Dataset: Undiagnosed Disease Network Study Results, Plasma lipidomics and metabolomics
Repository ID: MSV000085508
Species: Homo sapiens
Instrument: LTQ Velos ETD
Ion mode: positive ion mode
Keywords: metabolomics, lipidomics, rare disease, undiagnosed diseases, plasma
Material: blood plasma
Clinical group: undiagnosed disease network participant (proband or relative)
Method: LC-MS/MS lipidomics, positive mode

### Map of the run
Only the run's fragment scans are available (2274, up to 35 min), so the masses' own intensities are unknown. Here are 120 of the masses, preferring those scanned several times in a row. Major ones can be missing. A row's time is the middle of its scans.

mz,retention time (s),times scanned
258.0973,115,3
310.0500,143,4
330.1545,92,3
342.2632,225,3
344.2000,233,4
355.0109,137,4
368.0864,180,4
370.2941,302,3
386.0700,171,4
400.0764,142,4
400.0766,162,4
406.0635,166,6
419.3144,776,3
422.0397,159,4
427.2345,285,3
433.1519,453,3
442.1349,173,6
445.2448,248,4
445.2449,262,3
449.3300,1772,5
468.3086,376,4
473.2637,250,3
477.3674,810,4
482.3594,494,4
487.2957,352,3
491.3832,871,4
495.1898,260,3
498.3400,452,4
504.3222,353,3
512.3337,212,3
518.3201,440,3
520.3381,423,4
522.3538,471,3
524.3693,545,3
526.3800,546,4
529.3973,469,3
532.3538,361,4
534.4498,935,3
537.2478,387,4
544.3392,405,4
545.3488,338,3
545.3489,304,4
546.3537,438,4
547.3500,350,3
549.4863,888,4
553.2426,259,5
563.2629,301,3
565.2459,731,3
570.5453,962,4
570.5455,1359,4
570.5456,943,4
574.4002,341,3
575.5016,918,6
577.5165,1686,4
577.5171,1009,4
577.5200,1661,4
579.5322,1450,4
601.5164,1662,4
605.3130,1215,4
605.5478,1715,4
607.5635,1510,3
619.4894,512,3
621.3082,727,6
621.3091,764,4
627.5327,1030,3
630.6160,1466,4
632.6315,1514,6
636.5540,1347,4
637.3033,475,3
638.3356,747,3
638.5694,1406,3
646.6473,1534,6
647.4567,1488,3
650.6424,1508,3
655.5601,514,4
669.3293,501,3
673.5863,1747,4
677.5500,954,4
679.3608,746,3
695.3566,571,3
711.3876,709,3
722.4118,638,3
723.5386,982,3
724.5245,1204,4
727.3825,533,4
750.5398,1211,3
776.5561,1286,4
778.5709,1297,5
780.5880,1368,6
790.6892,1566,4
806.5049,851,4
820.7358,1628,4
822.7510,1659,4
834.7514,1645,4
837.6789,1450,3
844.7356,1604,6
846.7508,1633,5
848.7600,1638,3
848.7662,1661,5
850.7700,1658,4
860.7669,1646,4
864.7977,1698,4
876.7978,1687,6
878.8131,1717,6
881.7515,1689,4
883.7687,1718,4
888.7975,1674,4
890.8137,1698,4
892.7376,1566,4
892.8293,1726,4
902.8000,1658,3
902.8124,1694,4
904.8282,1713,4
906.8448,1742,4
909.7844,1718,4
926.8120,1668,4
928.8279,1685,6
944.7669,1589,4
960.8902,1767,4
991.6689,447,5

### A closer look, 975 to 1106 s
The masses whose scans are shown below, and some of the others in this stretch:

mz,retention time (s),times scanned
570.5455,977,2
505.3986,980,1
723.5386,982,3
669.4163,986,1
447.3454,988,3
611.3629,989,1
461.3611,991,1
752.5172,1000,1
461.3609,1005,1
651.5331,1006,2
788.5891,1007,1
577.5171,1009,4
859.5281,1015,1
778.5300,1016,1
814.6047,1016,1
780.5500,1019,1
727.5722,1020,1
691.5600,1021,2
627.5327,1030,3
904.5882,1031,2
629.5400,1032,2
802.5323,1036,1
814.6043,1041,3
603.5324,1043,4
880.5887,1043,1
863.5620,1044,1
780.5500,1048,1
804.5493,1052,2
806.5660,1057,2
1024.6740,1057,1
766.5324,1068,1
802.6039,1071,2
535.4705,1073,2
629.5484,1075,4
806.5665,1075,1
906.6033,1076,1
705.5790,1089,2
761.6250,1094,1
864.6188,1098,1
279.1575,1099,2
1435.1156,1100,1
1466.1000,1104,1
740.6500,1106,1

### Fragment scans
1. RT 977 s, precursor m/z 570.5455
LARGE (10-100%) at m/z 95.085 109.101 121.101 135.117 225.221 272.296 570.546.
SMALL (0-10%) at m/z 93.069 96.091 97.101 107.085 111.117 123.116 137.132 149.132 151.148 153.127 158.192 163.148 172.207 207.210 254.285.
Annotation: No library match. Formula: undetermined. Fragments with one fitting formula: 163.148 C12H19+, 153.127 C10H17O+, 151.148 C11H19+, 149.132 C11H17+, 137.132 C10H17+, 135.117 C10H15+, 123.116 C9H15+, 121.101 C9H13+, 111.117 C8H15+, 109.101 C8H13+, 107.085 C8H11+, 97.101 C7H13+, 95.085 C7H11+, 93.069 C7H9+.

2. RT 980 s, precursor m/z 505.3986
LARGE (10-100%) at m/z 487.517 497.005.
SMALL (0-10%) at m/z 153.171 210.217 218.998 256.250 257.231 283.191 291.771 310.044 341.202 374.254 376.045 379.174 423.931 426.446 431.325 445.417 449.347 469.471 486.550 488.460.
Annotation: Ion formula probably C30H53N2O4+. A better scan would help confirm this. Much of the strong signal is not assigned to this ion.

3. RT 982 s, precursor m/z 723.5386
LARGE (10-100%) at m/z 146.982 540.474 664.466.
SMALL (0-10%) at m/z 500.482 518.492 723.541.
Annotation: Lipid SM 34:2;O2 (C39H77N2O6P, [M+Na]+); chains and positions are not fixed.
Peak formulas, by exact mass:
- m/z 723.541 precursor
- m/z 664.466 C36H68NNaO6P+ loss of C3H9N
- m/z 146.982 C2H5NaO4P+

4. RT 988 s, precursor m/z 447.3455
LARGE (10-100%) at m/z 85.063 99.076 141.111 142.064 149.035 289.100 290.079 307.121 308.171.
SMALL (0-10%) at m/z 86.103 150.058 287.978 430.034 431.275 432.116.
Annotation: Ion formula probably C28H47O4+. A better scan would help confirm this. Much of the strong signal is not assigned to this ion.

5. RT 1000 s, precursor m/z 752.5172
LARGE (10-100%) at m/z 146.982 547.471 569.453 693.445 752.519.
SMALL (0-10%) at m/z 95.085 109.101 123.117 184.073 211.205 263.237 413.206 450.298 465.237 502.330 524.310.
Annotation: Likely formula C40H76NO8P ([M+Na]+, ion C40H76NNaO8P+). Likely class: Glycerophospholipids.
Peak formulas, by exact mass:
- m/z 752.519 precursor
- m/z 693.445 C37H67NaO8P+ loss of C3H9N
- m/z 547.471 C35H63O4+
- m/z 465.237 C23H39NaO6P+
- m/z 146.982 C2H5NaO4P+

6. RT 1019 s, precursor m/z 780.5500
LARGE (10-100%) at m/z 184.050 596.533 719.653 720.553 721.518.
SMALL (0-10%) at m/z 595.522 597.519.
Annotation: The ion is C44H79NO8P+. A better scan would help confirm this.

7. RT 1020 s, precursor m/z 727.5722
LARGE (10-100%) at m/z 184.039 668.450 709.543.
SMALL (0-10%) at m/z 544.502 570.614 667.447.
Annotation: Likely formula C41H79N2O6P ([M+H]+, ion C41H80N2O6P+). Likely class: Sphingolipids. A better scan would help confirm this.
Peak formulas, by exact mass:
- m/z 184.039 C11H6NO2+

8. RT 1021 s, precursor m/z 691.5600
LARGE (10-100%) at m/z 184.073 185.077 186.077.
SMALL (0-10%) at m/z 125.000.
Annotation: Likely inorganic or metal-containing ion. A better scan would help confirm this.

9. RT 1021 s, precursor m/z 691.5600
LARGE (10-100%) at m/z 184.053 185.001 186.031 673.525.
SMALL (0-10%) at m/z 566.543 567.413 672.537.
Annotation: Likely inorganic or metal-containing ion. A better scan would help confirm this.

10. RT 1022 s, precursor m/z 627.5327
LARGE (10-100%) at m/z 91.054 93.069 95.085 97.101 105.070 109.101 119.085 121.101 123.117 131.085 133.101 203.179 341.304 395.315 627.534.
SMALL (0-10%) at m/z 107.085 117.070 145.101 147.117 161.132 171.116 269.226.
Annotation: Ion formula probably C41H71O4+.
Peak formulas, by exact mass:
- m/z 627.534 precursor
- m/z 395.315 C24H43O4+
- m/z 341.304 C21H41O3+
- m/z 269.226 C20H29+
- m/z 203.179 C15H23+
- m/z 171.116 C13H15+
- m/z 161.132 C12H17+
- m/z 147.117 C11H15+
- m/z 145.101 C11H13+
- m/z 133.101 C10H13+
- m/z 131.085 C10H11+
- m/z 123.117 C9H15+
- m/z 121.101 C9H13+
- m/z 119.085 C9H11+
- m/z 117.070 C9H9+
- m/z 109.101 C8H13+
- m/z 107.085 C8H11+
- m/z 105.070 C8H9+
- m/z 97.101 C7H13+
- m/z 95.085 C7H11+
- m/z 93.069 C7H9+
- m/z 91.054 C7H7+

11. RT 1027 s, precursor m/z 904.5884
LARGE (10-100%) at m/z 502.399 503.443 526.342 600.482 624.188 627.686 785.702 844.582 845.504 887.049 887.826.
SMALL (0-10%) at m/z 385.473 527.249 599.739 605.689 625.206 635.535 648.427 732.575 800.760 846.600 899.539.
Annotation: Ion formula probably C47H87NO13P+.

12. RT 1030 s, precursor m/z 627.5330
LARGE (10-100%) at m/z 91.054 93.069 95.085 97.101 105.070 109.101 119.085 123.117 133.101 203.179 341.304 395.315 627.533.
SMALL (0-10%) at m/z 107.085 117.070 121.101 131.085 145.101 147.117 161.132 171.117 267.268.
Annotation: Ion formula probably C41H71O4+.
Peak formulas, by exact mass:
- m/z 627.533 precursor
- m/z 395.315 C24H43O4+
- m/z 341.304 C21H41O3+
- m/z 267.268 C18H35O+
- m/z 203.179 C15H23+
- m/z 171.117 C13H15+
- m/z 161.132 C12H17+
- m/z 147.117 C11H15+
- m/z 145.101 C11H13+
- m/z 133.101 C10H13+
- m/z 131.085 C10H11+
- m/z 123.117 C9H15+
- m/z 121.101 C9H13+
- m/z 119.085 C9H11+
- m/z 117.070 C9H9+
- m/z 109.101 C8H13+
- m/z 107.085 C8H11+
- m/z 105.070 C8H9+
- m/z 97.101 C7H13+
- m/z 95.085 C7H11+
- m/z 93.069 C7H9+
- m/z 91.054 C7H7+

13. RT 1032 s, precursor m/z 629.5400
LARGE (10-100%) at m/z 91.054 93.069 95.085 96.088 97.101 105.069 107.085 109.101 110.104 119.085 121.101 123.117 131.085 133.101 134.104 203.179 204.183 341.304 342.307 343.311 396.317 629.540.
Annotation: Ion formula probably C41H71O4+. The selected precursor is its M+2 isotope peak.

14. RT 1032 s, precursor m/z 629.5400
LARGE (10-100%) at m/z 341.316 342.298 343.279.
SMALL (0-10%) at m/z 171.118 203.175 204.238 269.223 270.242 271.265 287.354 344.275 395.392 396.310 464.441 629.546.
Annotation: Ion formula probably C41H71O4+. The selected precursor is its M+2 isotope peak.

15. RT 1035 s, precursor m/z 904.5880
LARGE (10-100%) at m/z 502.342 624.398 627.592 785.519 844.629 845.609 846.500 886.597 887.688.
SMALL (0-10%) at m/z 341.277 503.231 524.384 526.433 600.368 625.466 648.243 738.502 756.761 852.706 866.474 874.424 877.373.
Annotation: Ion formula probably C47H87NO13P+. A better scan would help confirm this. Much of the strong signal is not assigned to this ion.

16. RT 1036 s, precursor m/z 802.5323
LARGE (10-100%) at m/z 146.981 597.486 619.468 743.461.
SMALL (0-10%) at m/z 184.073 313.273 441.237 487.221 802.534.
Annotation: Likely formula C44H78NO8P ([M+Na]+, ion C44H78NNaO8P+).
Peak formulas, by exact mass:
- m/z 802.534 precursor
- m/z 743.461 C41H69NaO8P+ loss of C3H9N
- m/z 487.221 C25H37NaO6P+
- m/z 313.273 C19H37O3+
- m/z 146.981 C2H5NaO4P+

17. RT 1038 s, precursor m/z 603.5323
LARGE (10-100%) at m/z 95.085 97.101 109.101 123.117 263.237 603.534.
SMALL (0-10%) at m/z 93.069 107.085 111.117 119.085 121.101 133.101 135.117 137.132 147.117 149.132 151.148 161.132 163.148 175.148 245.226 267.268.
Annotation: Likely formula C39H72O5 ([M+H-H2O]+, ion C39H71O4+). Likely class: Glycerolipids.
Peak formulas, by exact mass:
- m/z 603.534 precursor
- m/z 267.268 C18H35O+
- m/z 263.237 C18H31O+
- m/z 245.226 C18H29+
- m/z 175.148 C13H19+
- m/z 163.148 C12H19+
- m/z 161.132 C12H17+
- m/z 151.148 C11H19+
- m/z 149.132 C11H17+
- m/z 147.117 C11H15+
- m/z 137.132 C10H17+
- m/z 135.117 C10H15+
- m/z 133.101 C10H13+
- m/z 123.117 C9H15+
- m/z 121.101 C9H13+
- m/z 119.085 C9H11+
- m/z 111.117 C8H15+
- m/z 109.101 C8H13+
- m/z 107.085 C8H11+
- m/z 97.101 C7H13+
- m/z 95.085 C7H11+
- m/z 93.069 C7H9+

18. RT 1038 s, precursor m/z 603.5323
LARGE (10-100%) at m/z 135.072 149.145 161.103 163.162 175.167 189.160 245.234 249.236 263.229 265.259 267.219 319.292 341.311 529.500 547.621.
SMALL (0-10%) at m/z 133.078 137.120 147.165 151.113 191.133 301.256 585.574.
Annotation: Ion formula probably C39H71O4+.

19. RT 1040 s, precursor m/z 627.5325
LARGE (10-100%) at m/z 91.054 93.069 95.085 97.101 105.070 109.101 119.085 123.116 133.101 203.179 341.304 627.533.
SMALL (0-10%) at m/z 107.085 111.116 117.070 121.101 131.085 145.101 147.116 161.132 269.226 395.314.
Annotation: Ion formula probably C41H71O4+.
Peak formulas, by exact mass:
- m/z 627.533 precursor
- m/z 395.314 C24H43O4+
- m/z 341.304 C21H41O3+
- m/z 269.226 C20H29+
- m/z 203.179 C15H23+
- m/z 161.132 C12H17+
- m/z 147.116 C11H15+
- m/z 145.101 C11H13+
- m/z 133.101 C10H13+
- m/z 131.085 C10H11+
- m/z 123.116 C9H15+
- m/z 121.101 C9H13+
- m/z 119.085 C9H11+
- m/z 117.070 C9H9+
- m/z 111.116 C8H15+
- m/z 109.101 C8H13+
- m/z 107.085 C8H11+
- m/z 105.070 C8H9+
- m/z 97.101 C7H13+
- m/z 95.085 C7H11+
- m/z 93.069 C7H9+
- m/z 91.054 C7H7+

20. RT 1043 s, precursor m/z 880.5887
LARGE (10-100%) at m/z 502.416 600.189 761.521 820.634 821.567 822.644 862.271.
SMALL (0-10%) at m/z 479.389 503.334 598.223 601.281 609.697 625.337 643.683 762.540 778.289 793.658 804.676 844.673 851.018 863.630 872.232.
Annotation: Ion formula probably C45H87NO13P+. A better scan would help confirm this. Much of the strong signal is not assigned to this ion.

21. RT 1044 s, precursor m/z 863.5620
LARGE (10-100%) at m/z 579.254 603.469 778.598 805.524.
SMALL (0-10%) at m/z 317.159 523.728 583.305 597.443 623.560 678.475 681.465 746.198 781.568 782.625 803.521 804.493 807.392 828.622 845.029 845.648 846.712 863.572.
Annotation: Ion formula probably C45H84O13P+. A better scan would help confirm this.

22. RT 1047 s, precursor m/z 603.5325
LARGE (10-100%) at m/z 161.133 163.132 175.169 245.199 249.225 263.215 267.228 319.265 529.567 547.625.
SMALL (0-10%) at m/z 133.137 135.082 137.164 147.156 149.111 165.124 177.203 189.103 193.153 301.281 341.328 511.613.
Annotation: Ion formula probably C39H71O4+.

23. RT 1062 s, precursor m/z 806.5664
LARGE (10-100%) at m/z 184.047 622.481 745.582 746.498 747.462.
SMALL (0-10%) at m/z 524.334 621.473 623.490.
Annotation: Ion formula probably C46H81NO8P+. A better scan would help confirm this. Much of the strong signal is not assigned to this ion.

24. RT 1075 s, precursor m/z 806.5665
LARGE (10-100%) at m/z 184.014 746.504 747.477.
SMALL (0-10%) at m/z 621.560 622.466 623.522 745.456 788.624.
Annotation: Ion formula probably C46H81NO8P+.

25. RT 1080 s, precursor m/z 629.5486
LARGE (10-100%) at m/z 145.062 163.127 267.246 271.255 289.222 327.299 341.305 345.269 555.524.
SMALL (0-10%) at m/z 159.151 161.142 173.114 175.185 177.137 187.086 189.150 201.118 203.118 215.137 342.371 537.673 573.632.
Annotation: Ion formula probably C41H73O4+. A better scan would help confirm this. Much of the strong signal is not assigned to this ion.

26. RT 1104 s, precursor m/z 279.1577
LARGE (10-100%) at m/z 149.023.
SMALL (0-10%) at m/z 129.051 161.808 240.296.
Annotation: Likely formula C16H22O4 ([M+H]+, ion C16H23O4+). Likely class: Benzene and substituted derivatives.
Ranked candidates for C16H22O4 [M+H]+:
- Dibutyl phthalate, CCCCOC(=O)c1ccccc1C(=O)OCCCC, p=0.27
- Diisobutyl phthalate, CC(C)COC(=O)c1ccccc1C(=O)OCC(C)C, p=0.06
- Octyl hydrogen phthalate, CCCCCCCCOC(=O)c1ccccc1C(=O)O, p=0.05
- other, p=0.62
Peak formulas, by exact mass:
- m/z 149.023 C8H5O3+

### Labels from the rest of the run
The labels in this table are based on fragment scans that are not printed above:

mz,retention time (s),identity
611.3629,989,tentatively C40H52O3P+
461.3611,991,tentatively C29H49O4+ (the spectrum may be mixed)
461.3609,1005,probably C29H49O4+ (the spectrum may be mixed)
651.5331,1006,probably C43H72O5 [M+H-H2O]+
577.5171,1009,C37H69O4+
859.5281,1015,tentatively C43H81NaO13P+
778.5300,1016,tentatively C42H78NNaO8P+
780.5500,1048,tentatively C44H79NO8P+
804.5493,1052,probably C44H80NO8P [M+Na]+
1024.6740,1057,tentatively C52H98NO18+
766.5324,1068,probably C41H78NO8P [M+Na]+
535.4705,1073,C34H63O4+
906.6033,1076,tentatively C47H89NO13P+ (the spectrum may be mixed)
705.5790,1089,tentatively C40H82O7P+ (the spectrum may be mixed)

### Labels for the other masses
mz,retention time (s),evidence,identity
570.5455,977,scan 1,not assigned
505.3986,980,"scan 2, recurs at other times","tentatively C30H53N2O4+ (the spectrum may be mixed) (perhaps background, or a peak's tail)"
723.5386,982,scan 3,"SM 34:2;O2, C39H77N2O6P [M+Na]+"
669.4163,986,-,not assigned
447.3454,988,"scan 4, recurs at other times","tentatively C28H47O4+ (the spectrum may be mixed) (perhaps background, or a peak's tail)"
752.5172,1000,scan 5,probably C40H76NO8P [M+Na]+
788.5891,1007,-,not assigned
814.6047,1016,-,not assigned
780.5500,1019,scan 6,probably C44H79NO8P+
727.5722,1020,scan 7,probably C41H79N2O6P [M+H]+
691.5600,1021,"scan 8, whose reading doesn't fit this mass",not assigned
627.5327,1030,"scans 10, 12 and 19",tentatively C41H71O4+
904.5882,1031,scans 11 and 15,tentatively C47H87NO13P+
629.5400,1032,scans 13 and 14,perhaps an isotope peak of C41H71O4+
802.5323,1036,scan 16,probably C44H78NO8P [M+Na]+
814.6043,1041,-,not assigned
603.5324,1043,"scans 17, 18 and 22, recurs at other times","probably C39H72O5 [M+H-H2O]+ (perhaps background, or a peak's tail)"
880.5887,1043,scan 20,tentatively C45H87NO13P+ (the spectrum may be mixed)
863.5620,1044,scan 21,tentatively C45H84O13P+
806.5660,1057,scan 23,tentatively C46H81NO8P+ (the spectrum may be mixed)
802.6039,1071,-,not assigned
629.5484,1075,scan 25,tentatively C41H73O4+ (the spectrum may be mixed)
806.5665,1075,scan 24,tentatively C46H81NO8P+
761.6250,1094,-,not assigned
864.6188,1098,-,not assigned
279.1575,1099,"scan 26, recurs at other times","probably C16H22O4 [M+H]+ (perhaps background, or a peak's tail)"
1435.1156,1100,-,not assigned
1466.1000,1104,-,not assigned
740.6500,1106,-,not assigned